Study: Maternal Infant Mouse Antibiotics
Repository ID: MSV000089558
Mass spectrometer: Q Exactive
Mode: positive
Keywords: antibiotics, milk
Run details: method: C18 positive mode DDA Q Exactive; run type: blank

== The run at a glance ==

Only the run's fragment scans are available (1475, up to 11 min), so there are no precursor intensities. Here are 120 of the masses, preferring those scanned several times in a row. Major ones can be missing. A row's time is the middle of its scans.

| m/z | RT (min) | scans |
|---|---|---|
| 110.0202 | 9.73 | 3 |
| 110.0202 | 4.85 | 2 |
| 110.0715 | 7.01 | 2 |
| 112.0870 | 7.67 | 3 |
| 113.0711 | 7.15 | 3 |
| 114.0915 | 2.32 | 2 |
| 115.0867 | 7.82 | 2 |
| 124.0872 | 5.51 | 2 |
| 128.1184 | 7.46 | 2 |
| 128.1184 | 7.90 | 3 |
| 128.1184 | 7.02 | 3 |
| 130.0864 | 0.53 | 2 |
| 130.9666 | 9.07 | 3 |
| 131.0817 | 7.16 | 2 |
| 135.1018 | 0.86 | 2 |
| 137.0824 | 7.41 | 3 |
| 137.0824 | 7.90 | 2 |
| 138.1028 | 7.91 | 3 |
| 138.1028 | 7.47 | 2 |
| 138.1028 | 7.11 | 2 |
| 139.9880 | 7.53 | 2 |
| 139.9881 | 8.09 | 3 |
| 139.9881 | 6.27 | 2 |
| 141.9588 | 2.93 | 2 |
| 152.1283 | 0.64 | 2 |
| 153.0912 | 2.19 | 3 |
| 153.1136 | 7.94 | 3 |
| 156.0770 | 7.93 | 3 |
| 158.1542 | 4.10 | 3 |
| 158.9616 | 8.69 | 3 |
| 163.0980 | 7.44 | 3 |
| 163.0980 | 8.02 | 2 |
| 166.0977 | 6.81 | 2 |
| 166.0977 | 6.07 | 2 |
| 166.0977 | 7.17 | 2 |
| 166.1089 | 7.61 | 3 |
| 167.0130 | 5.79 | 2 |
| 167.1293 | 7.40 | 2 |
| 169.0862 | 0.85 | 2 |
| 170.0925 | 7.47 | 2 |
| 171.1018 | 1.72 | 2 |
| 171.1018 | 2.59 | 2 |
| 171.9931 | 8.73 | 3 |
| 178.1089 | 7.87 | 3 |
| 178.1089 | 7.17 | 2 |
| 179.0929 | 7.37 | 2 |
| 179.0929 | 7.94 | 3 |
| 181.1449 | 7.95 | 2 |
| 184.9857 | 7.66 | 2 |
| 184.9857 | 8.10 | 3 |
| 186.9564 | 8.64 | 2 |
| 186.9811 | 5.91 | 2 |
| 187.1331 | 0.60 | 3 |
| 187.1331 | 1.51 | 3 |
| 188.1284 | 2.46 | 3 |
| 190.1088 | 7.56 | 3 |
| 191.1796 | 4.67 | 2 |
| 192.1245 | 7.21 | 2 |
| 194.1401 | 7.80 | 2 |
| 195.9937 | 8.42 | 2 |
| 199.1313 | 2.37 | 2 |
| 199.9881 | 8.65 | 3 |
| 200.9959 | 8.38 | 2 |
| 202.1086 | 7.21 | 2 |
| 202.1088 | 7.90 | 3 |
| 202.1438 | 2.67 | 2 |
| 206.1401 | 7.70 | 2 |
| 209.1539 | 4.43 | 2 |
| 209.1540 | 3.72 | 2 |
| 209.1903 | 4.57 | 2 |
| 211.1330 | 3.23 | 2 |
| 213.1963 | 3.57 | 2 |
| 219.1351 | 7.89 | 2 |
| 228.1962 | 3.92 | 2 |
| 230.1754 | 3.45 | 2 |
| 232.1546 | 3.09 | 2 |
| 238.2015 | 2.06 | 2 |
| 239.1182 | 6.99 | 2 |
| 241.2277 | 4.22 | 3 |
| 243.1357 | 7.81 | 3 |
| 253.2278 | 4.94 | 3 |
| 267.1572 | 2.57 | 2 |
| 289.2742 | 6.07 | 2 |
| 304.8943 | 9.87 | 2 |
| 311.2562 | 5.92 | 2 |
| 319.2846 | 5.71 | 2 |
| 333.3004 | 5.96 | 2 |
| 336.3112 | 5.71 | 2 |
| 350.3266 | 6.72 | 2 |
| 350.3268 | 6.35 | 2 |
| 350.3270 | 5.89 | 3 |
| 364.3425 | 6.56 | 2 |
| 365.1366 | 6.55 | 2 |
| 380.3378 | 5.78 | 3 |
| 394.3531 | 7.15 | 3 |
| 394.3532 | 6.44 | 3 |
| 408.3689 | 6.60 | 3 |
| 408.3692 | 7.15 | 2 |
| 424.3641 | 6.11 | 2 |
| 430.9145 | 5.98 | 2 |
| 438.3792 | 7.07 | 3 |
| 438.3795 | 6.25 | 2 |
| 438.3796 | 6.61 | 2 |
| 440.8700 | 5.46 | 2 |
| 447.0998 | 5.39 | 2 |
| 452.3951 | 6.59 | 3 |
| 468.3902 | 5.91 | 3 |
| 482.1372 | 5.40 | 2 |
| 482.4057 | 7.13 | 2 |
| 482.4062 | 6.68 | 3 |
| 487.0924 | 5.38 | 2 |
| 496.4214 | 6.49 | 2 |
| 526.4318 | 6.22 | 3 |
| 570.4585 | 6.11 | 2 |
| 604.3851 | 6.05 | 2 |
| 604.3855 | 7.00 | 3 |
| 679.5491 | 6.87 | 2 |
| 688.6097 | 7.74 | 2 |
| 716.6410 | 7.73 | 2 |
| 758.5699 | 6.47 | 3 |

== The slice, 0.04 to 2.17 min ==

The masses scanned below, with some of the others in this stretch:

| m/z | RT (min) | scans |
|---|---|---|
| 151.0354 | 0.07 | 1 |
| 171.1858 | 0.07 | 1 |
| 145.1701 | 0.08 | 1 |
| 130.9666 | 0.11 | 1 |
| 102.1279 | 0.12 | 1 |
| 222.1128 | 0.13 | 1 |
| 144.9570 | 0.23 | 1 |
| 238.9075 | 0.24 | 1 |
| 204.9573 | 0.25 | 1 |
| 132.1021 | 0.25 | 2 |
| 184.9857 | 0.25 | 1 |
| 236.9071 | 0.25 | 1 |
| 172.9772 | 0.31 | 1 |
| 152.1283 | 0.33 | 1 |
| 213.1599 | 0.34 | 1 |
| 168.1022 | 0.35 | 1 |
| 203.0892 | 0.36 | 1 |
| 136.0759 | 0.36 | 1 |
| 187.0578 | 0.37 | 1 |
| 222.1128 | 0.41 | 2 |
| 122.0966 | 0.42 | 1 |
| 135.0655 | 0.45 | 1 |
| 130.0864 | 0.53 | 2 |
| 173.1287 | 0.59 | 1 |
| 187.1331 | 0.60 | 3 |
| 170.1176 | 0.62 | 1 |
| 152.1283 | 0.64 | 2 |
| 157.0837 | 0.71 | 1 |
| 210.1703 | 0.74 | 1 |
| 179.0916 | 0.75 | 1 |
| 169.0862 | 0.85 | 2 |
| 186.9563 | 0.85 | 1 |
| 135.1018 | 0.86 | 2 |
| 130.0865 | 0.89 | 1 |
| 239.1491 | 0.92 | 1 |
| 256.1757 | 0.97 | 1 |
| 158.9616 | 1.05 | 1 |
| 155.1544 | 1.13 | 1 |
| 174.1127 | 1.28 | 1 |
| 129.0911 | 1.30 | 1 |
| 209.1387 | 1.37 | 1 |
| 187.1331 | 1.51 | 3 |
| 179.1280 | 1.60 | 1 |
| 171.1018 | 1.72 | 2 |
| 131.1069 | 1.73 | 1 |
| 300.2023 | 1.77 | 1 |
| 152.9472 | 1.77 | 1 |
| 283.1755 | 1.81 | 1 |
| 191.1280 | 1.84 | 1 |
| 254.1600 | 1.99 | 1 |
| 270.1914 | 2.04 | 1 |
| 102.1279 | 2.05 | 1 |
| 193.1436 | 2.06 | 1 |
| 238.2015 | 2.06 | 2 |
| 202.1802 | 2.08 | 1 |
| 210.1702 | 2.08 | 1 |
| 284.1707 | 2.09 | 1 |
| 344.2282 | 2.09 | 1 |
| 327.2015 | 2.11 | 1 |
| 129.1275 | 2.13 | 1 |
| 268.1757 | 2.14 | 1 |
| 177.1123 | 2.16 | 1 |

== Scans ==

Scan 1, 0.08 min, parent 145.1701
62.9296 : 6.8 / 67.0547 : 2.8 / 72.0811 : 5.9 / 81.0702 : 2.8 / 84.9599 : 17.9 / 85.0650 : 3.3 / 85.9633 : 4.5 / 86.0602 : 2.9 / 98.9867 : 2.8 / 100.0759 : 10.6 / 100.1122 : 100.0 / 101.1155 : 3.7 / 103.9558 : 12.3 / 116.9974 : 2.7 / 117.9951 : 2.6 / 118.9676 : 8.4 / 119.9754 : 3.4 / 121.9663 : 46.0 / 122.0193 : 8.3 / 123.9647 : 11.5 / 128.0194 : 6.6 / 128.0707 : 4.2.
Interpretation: Ion C8H21N2+, likely [M+H]+ of C8H20N2; structure open. Class: Organonitrogen compounds.
Candidates for C8H20N2 [M+H]+, with the chance of each: N,N'-diethylbutane-1,4-diamine, CCNCCCCNCC: 32%; not listed: 68%
Fragment ions: 100.1122 C6H14N+ (C2H7N lost); 72.0811 C4H10N+ (C4H11N lost)

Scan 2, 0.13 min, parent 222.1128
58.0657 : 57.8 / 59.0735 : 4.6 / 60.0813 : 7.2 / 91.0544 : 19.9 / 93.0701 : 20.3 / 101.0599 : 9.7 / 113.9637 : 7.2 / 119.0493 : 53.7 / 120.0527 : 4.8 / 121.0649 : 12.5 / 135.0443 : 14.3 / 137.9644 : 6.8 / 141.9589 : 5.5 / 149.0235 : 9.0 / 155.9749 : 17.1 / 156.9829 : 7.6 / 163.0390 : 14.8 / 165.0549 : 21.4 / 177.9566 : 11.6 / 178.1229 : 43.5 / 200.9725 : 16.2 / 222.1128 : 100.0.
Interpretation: Ion formula C12H16NO3+; adduct and structure open.
Fragment ions: 222.1128 C12H16NO3+ precursor; 178.1229 C11H16NO+ (CO2 lost); 165.0549 C9H9O3+ (C3H7N lost); 163.0390 C9H7O3+ (C3H9N lost); 149.0235 C8H5O3+ (C4H11N lost); 135.0443 C8H7O2+ (C4H9NO lost); 121.0649 C8H9O+; 119.0493 C8H7O+; 101.0599 C5H9O2+; 93.0701 C7H9+; 91.0544 C7H7+; 60.0813 C3H10N+; 58.0657 C3H8N+

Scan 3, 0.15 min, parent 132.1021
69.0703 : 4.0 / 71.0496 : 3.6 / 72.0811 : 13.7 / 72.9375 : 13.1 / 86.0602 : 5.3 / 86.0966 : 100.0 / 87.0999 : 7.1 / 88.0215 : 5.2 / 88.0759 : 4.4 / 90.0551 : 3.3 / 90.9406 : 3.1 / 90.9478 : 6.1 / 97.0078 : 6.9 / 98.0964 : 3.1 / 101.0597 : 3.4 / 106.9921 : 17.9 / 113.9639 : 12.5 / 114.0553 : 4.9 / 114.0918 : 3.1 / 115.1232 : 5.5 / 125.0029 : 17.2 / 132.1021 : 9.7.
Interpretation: Ion C6H14NO2+, likely [M+H]+ of C6H13NO2; structure open. Class: Carboxylic acids and derivatives.
Candidates for C6H13NO2 [M+H]+, with the chance of each: Leucine, CC(C)CC(N)C(=O)O: 29%; Isoleucine, CCC(C)C(N)C(=O)O: 10%; not listed: 61%
Fragment ions: 132.1021 C6H14NO2+ precursor; 88.0759 C4H10NO+ (C2H4O lost); 86.0966 C5H12N+ (CH2O2 lost); 86.0602 C4H8NO+ (C2H6O lost); 72.0811 C4H10N+ (C2H4O2 lost)

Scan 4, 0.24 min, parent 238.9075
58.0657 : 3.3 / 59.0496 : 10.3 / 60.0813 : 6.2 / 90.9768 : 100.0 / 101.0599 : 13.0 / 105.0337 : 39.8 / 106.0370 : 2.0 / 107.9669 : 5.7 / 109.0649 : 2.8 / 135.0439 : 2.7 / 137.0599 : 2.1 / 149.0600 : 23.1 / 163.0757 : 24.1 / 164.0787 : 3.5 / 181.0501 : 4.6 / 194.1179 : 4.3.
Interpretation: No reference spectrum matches. No confident formula.

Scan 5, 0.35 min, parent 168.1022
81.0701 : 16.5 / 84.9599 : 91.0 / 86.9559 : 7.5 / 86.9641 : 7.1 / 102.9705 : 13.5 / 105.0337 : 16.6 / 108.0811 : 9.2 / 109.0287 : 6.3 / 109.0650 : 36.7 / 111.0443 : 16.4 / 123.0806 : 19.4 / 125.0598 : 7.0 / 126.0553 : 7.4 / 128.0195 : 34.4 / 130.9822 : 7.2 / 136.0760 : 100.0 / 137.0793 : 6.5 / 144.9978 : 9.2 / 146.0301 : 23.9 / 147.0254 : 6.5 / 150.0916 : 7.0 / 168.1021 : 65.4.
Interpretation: Tentative composition C9H14NO2+.
Candidates for C9H13NO2 [M+H]+, with the chance of each: Azaspirodecanedione, O=C1CC2(CCCC2)CC(=O)N1: 25%; not listed: 75%
Fragment ions: 168.1021 C9H14NO2+ precursor; 150.0916 C9H12NO+ (H2O lost); 136.0760 C8H10NO+ (CH4O lost); 126.0553 C6H8NO2+ (C3H6 lost); 125.0598 C7H9O2+ (C2H5N lost); 123.0806 C8H11O+ (CH3NO lost); 111.0443 C6H7O2+ (C3H7N lost); 109.0650 C7H9O+ (C2H5NO lost); 109.0287 C6H5O2+ (C3H9N lost); 108.0811 C7H10N+ (C2H4O2 lost); 105.0337 C7H5O+; 81.0701 C6H9+ (C3H5NO2 lost)

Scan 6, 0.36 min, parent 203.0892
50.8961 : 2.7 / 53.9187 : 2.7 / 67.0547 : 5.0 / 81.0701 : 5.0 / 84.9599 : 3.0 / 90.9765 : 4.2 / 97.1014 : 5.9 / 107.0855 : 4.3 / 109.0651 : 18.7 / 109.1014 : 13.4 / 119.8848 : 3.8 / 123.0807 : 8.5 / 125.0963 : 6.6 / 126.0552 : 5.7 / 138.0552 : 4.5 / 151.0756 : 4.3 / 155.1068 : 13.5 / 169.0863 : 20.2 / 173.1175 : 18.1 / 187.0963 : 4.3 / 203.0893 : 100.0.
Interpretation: Tentative composition C7H16NaO5+. This ion alone may not settle the call.

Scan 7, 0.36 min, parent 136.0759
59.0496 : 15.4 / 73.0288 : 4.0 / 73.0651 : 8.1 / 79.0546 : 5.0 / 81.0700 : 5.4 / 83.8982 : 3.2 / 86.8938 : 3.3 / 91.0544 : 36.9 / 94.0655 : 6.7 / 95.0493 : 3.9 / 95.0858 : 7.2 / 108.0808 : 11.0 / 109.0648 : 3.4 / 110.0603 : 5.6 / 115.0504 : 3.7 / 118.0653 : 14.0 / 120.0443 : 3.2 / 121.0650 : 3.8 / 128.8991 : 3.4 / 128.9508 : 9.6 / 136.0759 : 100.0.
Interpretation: Ion formula C8H10NO+; adduct and structure open.
Fragment ions: 136.0759 C8H10NO+ precursor; 120.0443 C7H6NO+ (CH4 lost); 118.0653 C8H8N+ (H2O lost); 110.0603 C6H8NO+ (C2H2 lost); 109.0648 C7H9O+ (HCN lost); 108.0808 C7H10N+ (CO lost); 95.0493 C6H7O+ (C2H3N lost); 94.0655 C6H8N+ (C2H2O lost); 91.0544 C7H7+ (CH3NO lost); 81.0700 C6H9+ (C2HNO lost); 79.0546 C6H7+ (C2H3NO lost); 59.0496 C3H7O+ (C5H3N lost)

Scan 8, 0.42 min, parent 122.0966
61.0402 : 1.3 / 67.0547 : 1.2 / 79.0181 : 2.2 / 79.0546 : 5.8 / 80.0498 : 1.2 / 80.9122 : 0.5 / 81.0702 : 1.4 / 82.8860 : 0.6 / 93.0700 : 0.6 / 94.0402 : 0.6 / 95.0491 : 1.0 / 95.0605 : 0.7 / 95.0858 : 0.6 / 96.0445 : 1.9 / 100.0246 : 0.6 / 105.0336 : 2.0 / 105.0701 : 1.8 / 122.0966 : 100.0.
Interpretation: Ion formula C8H12N+; adduct and structure open.
Candidates for C8H11N [M+H]+, with the chance of each: 5-azatetracyclo[4.2.1.01,7.04,7]nonane, C1CC23CC4NC1C42C3: 14%; 4-methyl-3,4-dihydroazocine, CC1C=CC=CN=CC1: 5%; 2-cyclohexylideneacetonitrile, N#CC=C1CCCCC1: 3%; not listed: 78%
Fragment ions: 122.0966 C8H12N+ precursor; 105.0701 C8H9+ (NH3 lost); 95.0858 C7H11+ (HCN lost); 93.0700 C7H9+ (CH3N lost); 81.0702 C6H9+ (C2H3N lost); 80.0498 C5H6N+ (C3H6 lost); 79.0546 C6H7+ (C2H5N lost); 67.0547 C5H7+ (C3H5N lost)

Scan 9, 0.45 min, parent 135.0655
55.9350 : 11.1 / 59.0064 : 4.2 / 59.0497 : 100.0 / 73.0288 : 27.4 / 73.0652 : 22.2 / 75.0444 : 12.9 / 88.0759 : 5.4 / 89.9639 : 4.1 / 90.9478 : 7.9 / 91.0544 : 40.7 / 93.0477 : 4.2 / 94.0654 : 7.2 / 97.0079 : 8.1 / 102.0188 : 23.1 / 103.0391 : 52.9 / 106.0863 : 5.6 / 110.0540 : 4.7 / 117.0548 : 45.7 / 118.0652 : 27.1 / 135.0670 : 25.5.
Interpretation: Ion C5H11O4+, likely [M+H]+ of C5H10O4; structure open.
Fragment ions: 135.0670 C5H11O4+ precursor; 117.0548 C5H9O3+ (H2O lost); 103.0391 C4H7O3+ (CH4O lost); 75.0444 C3H7O2+ (C2H4O2 lost); 73.0652 C4H9O+ (CH2O3 lost); 73.0288 C3H5O2+ (C2H6O2 lost); 59.0497 C3H7O+ (C2H4O3 lost)

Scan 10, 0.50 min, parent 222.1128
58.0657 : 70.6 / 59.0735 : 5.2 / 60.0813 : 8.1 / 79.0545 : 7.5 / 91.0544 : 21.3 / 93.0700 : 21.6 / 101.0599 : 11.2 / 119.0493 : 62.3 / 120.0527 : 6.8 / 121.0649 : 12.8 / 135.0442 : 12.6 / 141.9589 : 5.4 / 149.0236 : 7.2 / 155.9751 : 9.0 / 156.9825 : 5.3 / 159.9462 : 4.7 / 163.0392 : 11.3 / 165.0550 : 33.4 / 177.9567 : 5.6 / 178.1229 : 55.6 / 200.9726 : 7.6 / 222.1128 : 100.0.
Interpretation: Ion formula C12H16NO3+; adduct and structure open.
Fragment ions: 222.1128 C12H16NO3+ precursor; 178.1229 C11H16NO+ (CO2 lost); 165.0550 C9H9O3+ (C3H7N lost); 163.0392 C9H7O3+ (C3H9N lost); 149.0236 C8H5O3+ (C4H11N lost); 135.0442 C8H7O2+ (C4H9NO lost); 121.0649 C8H9O+; 119.0493 C8H7O+; 101.0599 C5H9O2+; 93.0700 C7H9+; 91.0544 C7H7+; 79.0545 C6H7+; 60.0813 C3H10N+; 58.0657 C3H8N+

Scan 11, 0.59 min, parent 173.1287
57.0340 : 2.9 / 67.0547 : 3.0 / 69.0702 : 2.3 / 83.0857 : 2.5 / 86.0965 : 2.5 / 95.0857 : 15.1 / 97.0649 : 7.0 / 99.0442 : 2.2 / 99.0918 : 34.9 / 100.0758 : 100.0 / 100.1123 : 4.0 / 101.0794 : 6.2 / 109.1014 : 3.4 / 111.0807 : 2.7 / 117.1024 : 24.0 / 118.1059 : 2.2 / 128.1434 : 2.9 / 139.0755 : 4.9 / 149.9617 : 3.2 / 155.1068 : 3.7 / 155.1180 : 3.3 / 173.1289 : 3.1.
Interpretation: Ion C8H17N2O2+, likely [M+H]+ of C8H16N2O2; structure open. Class: Carboxylic acids and derivatives.
Candidates for C8H16N2O2 [M+H]+, with the chance of each: N-[2-(propanoylamino)ethyl]propanamide, CCC(=O)NCCNC(=O)CC: 52%; not listed: 48%
Fragment ions: 173.1289 C8H17N2O2+ precursor; 117.1024 C5H13N2O+ (C3H4O lost); 100.0758 C5H10NO+ (C3H7NO lost); 99.0918 C5H11N2+ (C3H6O2 lost); 97.0649 C6H9O+ (C2H8N2O lost); 95.0857 C7H11+ (CH6N2O2 lost)

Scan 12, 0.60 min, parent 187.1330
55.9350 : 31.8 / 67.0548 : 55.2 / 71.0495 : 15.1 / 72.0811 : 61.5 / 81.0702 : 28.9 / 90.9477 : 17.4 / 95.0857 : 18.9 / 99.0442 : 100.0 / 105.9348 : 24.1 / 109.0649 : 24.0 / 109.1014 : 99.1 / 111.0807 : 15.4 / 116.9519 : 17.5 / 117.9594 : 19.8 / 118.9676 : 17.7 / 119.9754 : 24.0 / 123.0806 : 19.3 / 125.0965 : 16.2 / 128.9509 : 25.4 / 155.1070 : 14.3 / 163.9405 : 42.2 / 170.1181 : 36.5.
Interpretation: Ion formula C10H19O3+; adduct and structure open.
Fragment ions: 155.1070 C9H15O2+ (CH4O lost); 125.0965 C8H13O+ (C2H6O2 lost); 123.0806 C8H11O+; 111.0807 C7H11O+ (C3H8O2 lost); 109.1014 C8H13+ (C2H6O3 lost); 109.0649 C7H9O+; 99.0442 C5H7O2+ (C5H12O lost); 95.0857 C7H11+ (C3H8O3 lost); 81.0702 C6H9+; 71.0495 C4H7O+; 67.0548 C5H7+

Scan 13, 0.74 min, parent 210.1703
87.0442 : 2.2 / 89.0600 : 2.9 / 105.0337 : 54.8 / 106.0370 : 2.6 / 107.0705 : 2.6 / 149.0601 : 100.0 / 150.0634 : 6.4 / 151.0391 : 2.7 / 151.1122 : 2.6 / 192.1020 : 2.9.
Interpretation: Tentative composition C9H24NO4+. This spectrum alone may not be enough to confirm it. Much of the strong signal is not assigned to this ion.

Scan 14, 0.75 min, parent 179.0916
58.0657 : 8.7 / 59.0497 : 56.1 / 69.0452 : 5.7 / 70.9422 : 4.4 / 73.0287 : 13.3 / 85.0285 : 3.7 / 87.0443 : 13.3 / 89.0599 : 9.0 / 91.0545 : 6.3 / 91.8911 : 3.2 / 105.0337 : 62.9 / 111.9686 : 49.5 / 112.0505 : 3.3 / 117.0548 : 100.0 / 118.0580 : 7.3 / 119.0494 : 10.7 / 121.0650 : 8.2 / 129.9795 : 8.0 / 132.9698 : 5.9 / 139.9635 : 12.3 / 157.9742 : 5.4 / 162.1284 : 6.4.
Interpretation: Ion C7H15O5+, likely [M+H]+ of C7H14O5; structure open.
Fragment ions: 117.0548 C5H9O3+ (C2H6O2 lost); 89.0599 C4H9O2+ (C3H6O3 lost); 87.0443 C4H7O2+ (C3H8O3 lost); 73.0287 C3H5O2+; 59.0497 C3H7O+

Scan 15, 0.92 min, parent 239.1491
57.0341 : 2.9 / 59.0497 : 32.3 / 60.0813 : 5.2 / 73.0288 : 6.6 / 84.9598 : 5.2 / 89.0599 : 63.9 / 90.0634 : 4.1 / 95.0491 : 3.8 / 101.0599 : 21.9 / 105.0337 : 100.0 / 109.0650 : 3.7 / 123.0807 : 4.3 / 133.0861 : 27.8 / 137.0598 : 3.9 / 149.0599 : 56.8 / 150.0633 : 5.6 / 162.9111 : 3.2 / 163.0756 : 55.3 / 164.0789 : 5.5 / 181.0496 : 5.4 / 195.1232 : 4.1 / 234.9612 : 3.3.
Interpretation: Ion formula C10H23O6+; adduct and structure open. Possibly formed in the source.
Fragment ions: 195.1232 C8H19O5+ (C2H4O lost); 133.0861 C6H13O3+; 123.0807 C8H11O+; 105.0337 C7H5O+; 101.0599 C5H9O2+; 89.0599 C4H9O2+; 73.0288 C3H5O2+; 59.0497 C3H7O+

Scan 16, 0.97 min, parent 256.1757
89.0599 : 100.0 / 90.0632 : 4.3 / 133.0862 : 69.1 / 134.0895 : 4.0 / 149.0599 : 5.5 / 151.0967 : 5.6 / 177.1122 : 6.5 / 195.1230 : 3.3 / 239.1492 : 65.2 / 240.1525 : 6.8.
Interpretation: pentaethylene glycol, OCCOCCOCCOCCOCCO; C10H22O6, [M+NH4]+. No standard was run. Class: Organooxygen compounds.
Candidates for C10H22O6 [M+NH4]+, with the chance of each: pentaethylene glycol, OCCOCCOCCOCCOCCO: 91%; not listed: 9%
Fragment ions: 239.1492 C10H23O6+ (NH3 lost); 177.1122 C8H17O4+ (*CCOCCOCCOCCO); 151.0967 C6H15O4+ (*OCCOCCOCCO); 133.0862 C6H13O3+ (*CCOCCOCCO); 89.0599 C4H9O2+ (*CCOCCO)

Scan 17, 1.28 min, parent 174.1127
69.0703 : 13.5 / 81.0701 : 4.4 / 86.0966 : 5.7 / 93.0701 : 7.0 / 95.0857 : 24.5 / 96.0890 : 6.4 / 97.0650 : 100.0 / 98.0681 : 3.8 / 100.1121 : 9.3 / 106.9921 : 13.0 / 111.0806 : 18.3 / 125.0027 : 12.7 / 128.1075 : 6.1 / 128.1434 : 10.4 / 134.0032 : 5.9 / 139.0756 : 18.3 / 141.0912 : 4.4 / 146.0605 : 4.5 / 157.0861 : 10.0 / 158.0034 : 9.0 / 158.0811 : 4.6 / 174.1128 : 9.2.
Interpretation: Ion C8H16NO3+, likely [M+NH4]+ of C8H12O3; structure open.
Fragment ions: 174.1128 C8H16NO3+ precursor; 158.0811 C7H12NO3+ (CH4 lost); 157.0861 C8H13O3+ (NH3 lost); 139.0756 C8H11O2+ (H2O + NH3 lost); 111.0806 C7H11O+ (CH5NO2 lost); 97.0650 C6H9O+ (C2H7NO2 lost); 95.0857 C7H11+ (CH5NO3 lost); 93.0701 C7H9+; 81.0701 C6H9+ (C2H7NO3 lost); 69.0703 C5H9+

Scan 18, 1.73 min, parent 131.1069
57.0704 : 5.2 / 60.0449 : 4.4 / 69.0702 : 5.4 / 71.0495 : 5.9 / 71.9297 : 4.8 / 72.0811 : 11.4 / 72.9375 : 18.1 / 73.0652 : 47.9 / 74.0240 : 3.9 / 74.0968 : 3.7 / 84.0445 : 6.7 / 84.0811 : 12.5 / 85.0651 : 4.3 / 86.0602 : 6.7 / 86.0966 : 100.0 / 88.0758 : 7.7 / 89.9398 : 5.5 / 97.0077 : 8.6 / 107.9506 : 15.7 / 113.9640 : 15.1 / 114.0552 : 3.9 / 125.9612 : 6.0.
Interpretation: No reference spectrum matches. No confident formula. Fragments with one fitting formula: 88.0758 C4H10NO+, 86.0966 C5H12N+, 86.0602 C4H8NO+, 84.0811 C5H10N+, 73.0652 C4H9O+, 72.0811 C4H10N+, 71.0495 C4H7O+, 69.0702 C5H9+, 57.0704 C4H9+. Often a marker: 86.0966 (leucine or isoleucine immonium); isomers are possible.

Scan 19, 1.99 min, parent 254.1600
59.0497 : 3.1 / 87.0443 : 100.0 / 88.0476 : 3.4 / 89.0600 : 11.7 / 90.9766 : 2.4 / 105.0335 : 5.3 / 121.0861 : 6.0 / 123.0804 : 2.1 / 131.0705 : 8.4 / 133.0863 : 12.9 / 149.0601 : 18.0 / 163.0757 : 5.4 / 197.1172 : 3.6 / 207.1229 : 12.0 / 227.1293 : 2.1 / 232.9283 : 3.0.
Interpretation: Ion C10H24NO6+, likely [M+NH4]+ of C10H20O6; structure open.
Fragment ions: 207.1229 C9H19O5+ (CH5NO lost); 133.0863 C6H13O3+; 131.0705 C6H11O3+; 121.0861 C5H13O3+; 105.0335 C7H5O+; 89.0600 C4H9O2+; 87.0443 C4H7O2+

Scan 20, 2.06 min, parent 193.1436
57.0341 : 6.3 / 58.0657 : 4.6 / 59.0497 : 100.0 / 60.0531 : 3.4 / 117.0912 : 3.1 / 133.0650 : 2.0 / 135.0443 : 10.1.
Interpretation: Ion C9H21O4+, likely [M+H]+ of C9H20O4; structure open. Class: Organooxygen compounds.
Candidates for C9H20O4 [M+H]+, with the chance of each: 2-[2-(2-hydroxypropoxy)propoxy]propan-1-ol, CC(O)COC(C)COC(C)CO: 34%; 3-[3-(3-hydroxypropoxy)propoxy]propan-1-ol, OCCCOCCCOCCCO: 28%; 1-[2-(2-hydroxypropoxy)propoxy]propan-2-ol, CC(O)COCC(C)OCC(C)O: 5%; not listed: 33%
Fragment ions: 59.0497 C3H7O+; 57.0341 C3H5O+

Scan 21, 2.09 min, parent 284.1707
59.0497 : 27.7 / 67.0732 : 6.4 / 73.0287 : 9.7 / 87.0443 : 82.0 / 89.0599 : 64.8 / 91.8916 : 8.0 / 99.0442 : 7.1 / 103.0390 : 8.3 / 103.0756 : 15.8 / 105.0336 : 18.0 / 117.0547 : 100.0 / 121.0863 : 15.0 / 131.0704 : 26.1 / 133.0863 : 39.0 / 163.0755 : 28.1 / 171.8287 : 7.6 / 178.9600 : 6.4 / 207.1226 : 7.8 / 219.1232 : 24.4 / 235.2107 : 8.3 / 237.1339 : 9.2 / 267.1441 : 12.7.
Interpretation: Ion C11H26NO7+, likely [M+NH4]+ of C11H22O7; structure open.
Fragment ions: 267.1441 C11H23O7+ (NH3 lost); 237.1339 C10H21O6+ (CH5NO lost); 219.1232 C10H19O5+; 207.1226 C9H19O5+ (C2H7NO2 lost); 133.0863 C6H13O3+; 131.0704 C6H11O3+; 121.0863 C5H13O3+; 117.0547 C5H9O3+; 105.0336 C7H5O+; 103.0756 C5H11O2+; 103.0390 C4H7O3+; 99.0442 C5H7O2+; 89.0599 C4H9O2+; 87.0443 C4H7O2+; 73.0287 C3H5O2+; 59.0497 C3H7O+

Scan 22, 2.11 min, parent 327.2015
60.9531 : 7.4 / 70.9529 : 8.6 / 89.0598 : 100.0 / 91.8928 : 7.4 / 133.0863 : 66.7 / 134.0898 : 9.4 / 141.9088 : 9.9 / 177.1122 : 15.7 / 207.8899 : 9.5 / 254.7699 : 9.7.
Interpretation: heptaethylene glycol, OCCOCCOCCOCCOCCOCCOCCO; C14H30O8, [M+H]+. No standard was run. Class: Organooxygen compounds.
Candidates for C14H30O8 [M+H]+, with the chance of each: heptaethylene glycol, OCCOCCOCCOCCOCCOCCOCCO: 95%; not listed: 5%
Fragment ions: 177.1122 C8H17O4+ (*CCOCCOCCOCCO); 133.0863 C6H13O3+ (*CCOCCOCCO); 89.0598 C4H9O2+ (*CCOCCO)

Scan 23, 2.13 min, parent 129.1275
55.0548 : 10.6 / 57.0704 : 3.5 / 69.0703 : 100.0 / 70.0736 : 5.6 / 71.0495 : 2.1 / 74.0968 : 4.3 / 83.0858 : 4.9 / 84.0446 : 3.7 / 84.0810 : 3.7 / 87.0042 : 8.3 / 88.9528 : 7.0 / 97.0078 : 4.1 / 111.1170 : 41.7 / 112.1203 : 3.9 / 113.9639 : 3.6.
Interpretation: Ion C8H17O+, likely [M+H]+ of C8H16O; structure open.
Fragment ions: 111.1170 C8H15+ (H2O lost); 83.0858 C6H11+ (C2H6O lost); 69.0703 C5H9+ (C3H8O lost); 55.0548 C4H7+ (C4H10O lost)

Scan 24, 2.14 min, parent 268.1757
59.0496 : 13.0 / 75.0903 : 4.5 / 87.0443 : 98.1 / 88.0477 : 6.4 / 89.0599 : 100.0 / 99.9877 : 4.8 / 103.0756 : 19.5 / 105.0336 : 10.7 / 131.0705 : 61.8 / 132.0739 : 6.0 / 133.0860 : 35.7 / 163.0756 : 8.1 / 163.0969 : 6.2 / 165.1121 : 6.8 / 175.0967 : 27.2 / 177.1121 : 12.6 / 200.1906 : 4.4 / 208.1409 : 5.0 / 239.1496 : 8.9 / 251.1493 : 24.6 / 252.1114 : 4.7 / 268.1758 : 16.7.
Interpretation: Ion C11H26NO6+, likely [M+NH4]+ of C11H22O6; structure open.
Candidates for C11H22O6 [M+NH4]+, with the chance of each: COCCOCCOCCOCCOCC=O: 22%; methyl 3-[2-[2-(2-methoxyethoxy)ethoxy]ethoxy]propanoate, COCCOCCOCCOCCC(=O)OC: 14%; not listed: 64%
Fragment ions: 268.1758 C11H26NO6+ precursor; 251.1493 C11H23O6+ (NH3 lost); 239.1496 C10H23O6+ (CH3N lost); 177.1121 C8H17O4+ (C3H9NO2 lost); 175.0967 C8H15O4+; 165.1121 C7H17O4+; 163.0969 C7H15O4+; 133.0860 C6H13O3+; 131.0705 C6H11O3+; 105.0336 C7H5O+; 103.0756 C5H11O2+; 89.0599 C4H9O2+; 87.0443 C4H7O2+; 59.0496 C3H7O+

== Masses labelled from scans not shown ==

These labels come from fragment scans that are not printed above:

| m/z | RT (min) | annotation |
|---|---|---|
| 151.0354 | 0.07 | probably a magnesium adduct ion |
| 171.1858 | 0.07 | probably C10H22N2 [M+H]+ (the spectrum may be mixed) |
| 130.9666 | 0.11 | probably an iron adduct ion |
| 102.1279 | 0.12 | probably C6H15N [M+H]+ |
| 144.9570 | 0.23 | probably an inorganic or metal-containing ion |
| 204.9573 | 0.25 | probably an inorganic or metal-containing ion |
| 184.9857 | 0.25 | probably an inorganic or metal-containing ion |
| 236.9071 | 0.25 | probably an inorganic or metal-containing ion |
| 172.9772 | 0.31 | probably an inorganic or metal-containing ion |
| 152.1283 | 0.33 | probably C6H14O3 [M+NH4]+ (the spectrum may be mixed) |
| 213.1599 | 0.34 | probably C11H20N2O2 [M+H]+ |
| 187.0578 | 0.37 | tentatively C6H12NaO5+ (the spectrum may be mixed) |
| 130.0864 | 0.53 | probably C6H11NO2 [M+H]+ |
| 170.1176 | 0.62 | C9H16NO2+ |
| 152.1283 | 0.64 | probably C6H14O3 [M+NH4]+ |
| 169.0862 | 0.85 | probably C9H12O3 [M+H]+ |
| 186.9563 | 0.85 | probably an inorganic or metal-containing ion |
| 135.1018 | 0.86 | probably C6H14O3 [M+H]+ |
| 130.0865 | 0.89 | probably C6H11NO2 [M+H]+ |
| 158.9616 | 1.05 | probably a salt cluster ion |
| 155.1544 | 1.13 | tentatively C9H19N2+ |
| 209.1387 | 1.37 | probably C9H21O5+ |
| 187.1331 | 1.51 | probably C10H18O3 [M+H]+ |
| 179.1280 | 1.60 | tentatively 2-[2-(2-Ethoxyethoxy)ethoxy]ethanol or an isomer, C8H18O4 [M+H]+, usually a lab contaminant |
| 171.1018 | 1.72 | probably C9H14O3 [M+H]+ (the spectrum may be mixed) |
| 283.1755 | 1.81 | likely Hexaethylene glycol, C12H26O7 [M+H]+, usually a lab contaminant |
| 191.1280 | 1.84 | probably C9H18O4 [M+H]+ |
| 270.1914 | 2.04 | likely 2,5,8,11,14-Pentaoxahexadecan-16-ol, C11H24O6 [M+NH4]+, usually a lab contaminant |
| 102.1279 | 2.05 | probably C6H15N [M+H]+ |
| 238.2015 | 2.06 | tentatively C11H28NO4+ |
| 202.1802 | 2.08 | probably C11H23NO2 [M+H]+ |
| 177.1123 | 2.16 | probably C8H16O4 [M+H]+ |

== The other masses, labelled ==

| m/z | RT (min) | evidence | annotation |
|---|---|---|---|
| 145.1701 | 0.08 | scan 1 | probably C8H20N2 [M+H]+ |
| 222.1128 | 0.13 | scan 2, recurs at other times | C12H16NO3+ (perhaps background, or a peak's tail) |
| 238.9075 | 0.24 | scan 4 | unlabelled |
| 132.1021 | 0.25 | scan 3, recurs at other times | probably C6H13NO2 [M+H]+ (perhaps background, or a peak's tail) |
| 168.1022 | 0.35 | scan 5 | tentatively C9H14NO2+ |
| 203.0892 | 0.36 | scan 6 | tentatively C7H16NaO5+ |
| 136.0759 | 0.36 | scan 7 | C8H10NO+ |
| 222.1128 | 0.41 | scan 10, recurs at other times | C12H16NO3+ (perhaps background, or a peak's tail) |
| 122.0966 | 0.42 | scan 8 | C8H12N+ |
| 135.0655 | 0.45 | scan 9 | probably C5H10O4 [M+H]+ |
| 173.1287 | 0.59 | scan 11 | probably C8H16N2O2 [M+H]+ |
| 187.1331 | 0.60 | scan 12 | C10H19O3+ |
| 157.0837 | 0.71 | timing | probably [M+Na]+ of the molecule that gives 152.1283 (C6H14O3) |
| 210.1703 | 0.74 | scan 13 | tentatively C9H24NO4+ (the spectrum may be mixed) |
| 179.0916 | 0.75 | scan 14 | probably C7H14O5 [M+H]+ |
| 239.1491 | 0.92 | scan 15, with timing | probably [M+H]+ of the molecule that gives 256.1757 (pentaethylene glycol), usually a lab contaminant |
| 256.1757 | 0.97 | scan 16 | pentaethylene glycol, C10H22O6 [M+NH4]+, usually a lab contaminant |
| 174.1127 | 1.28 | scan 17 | probably C8H12O3 [M+NH4]+ |
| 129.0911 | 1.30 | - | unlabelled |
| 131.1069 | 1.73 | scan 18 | unlabelled |
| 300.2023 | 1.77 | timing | probably [M+NH4]+ of the molecule that gives 283.1755 (likely Hexaethylene glycol), usually a lab contaminant |
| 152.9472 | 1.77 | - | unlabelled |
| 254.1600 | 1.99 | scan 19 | probably C10H20O6 [M+NH4]+ |
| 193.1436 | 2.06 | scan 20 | probably C9H20O4 [M+H]+ |
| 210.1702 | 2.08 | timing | probably [M+NH4]+ of the molecule that gives 193.1436 (C9H20O4) |
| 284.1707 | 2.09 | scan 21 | probably C11H22O7 [M+NH4]+ |
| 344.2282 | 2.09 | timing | probably [M+NH4]+ of the molecule that gives 327.2015 (heptaethylene glycol), usually a lab contaminant |
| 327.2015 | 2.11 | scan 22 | heptaethylene glycol, C14H30O8 [M+H]+, usually a lab contaminant |
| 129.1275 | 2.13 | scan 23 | probably C8H16O [M+H]+ |
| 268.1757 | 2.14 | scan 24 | probably C11H22O6 [M+NH4]+ |

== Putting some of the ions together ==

- At 0.64 min, 2 masses probably come from one molecule, C6H14O3: 152.1283 [M+NH4]+ and 157.0837 [M+Na]+.
- At 0.97 min, 2 masses probably come from one molecule, pentaethylene glycol (C10H22O6), usually a lab contaminant: 256.1757 [M+NH4]+ and 239.1491 [M+H]+.
- At 1.81 min, 2 masses probably come from one molecule, likely Hexaethylene glycol (C12H26O7), usually a lab contaminant: 283.1755 [M+H]+ and 300.2023 [M+NH4]+.
- At 2.06 min, 2 masses probably come from one molecule, C9H20O4: 193.1436 [M+H]+ and 210.1702 [M+NH4]+.
- At 2.11 min, 2 masses probably come from one molecule, heptaethylene glycol (C14H30O8), usually a lab contaminant: 327.2015 [M+H]+ and 344.2282 [M+NH4]+.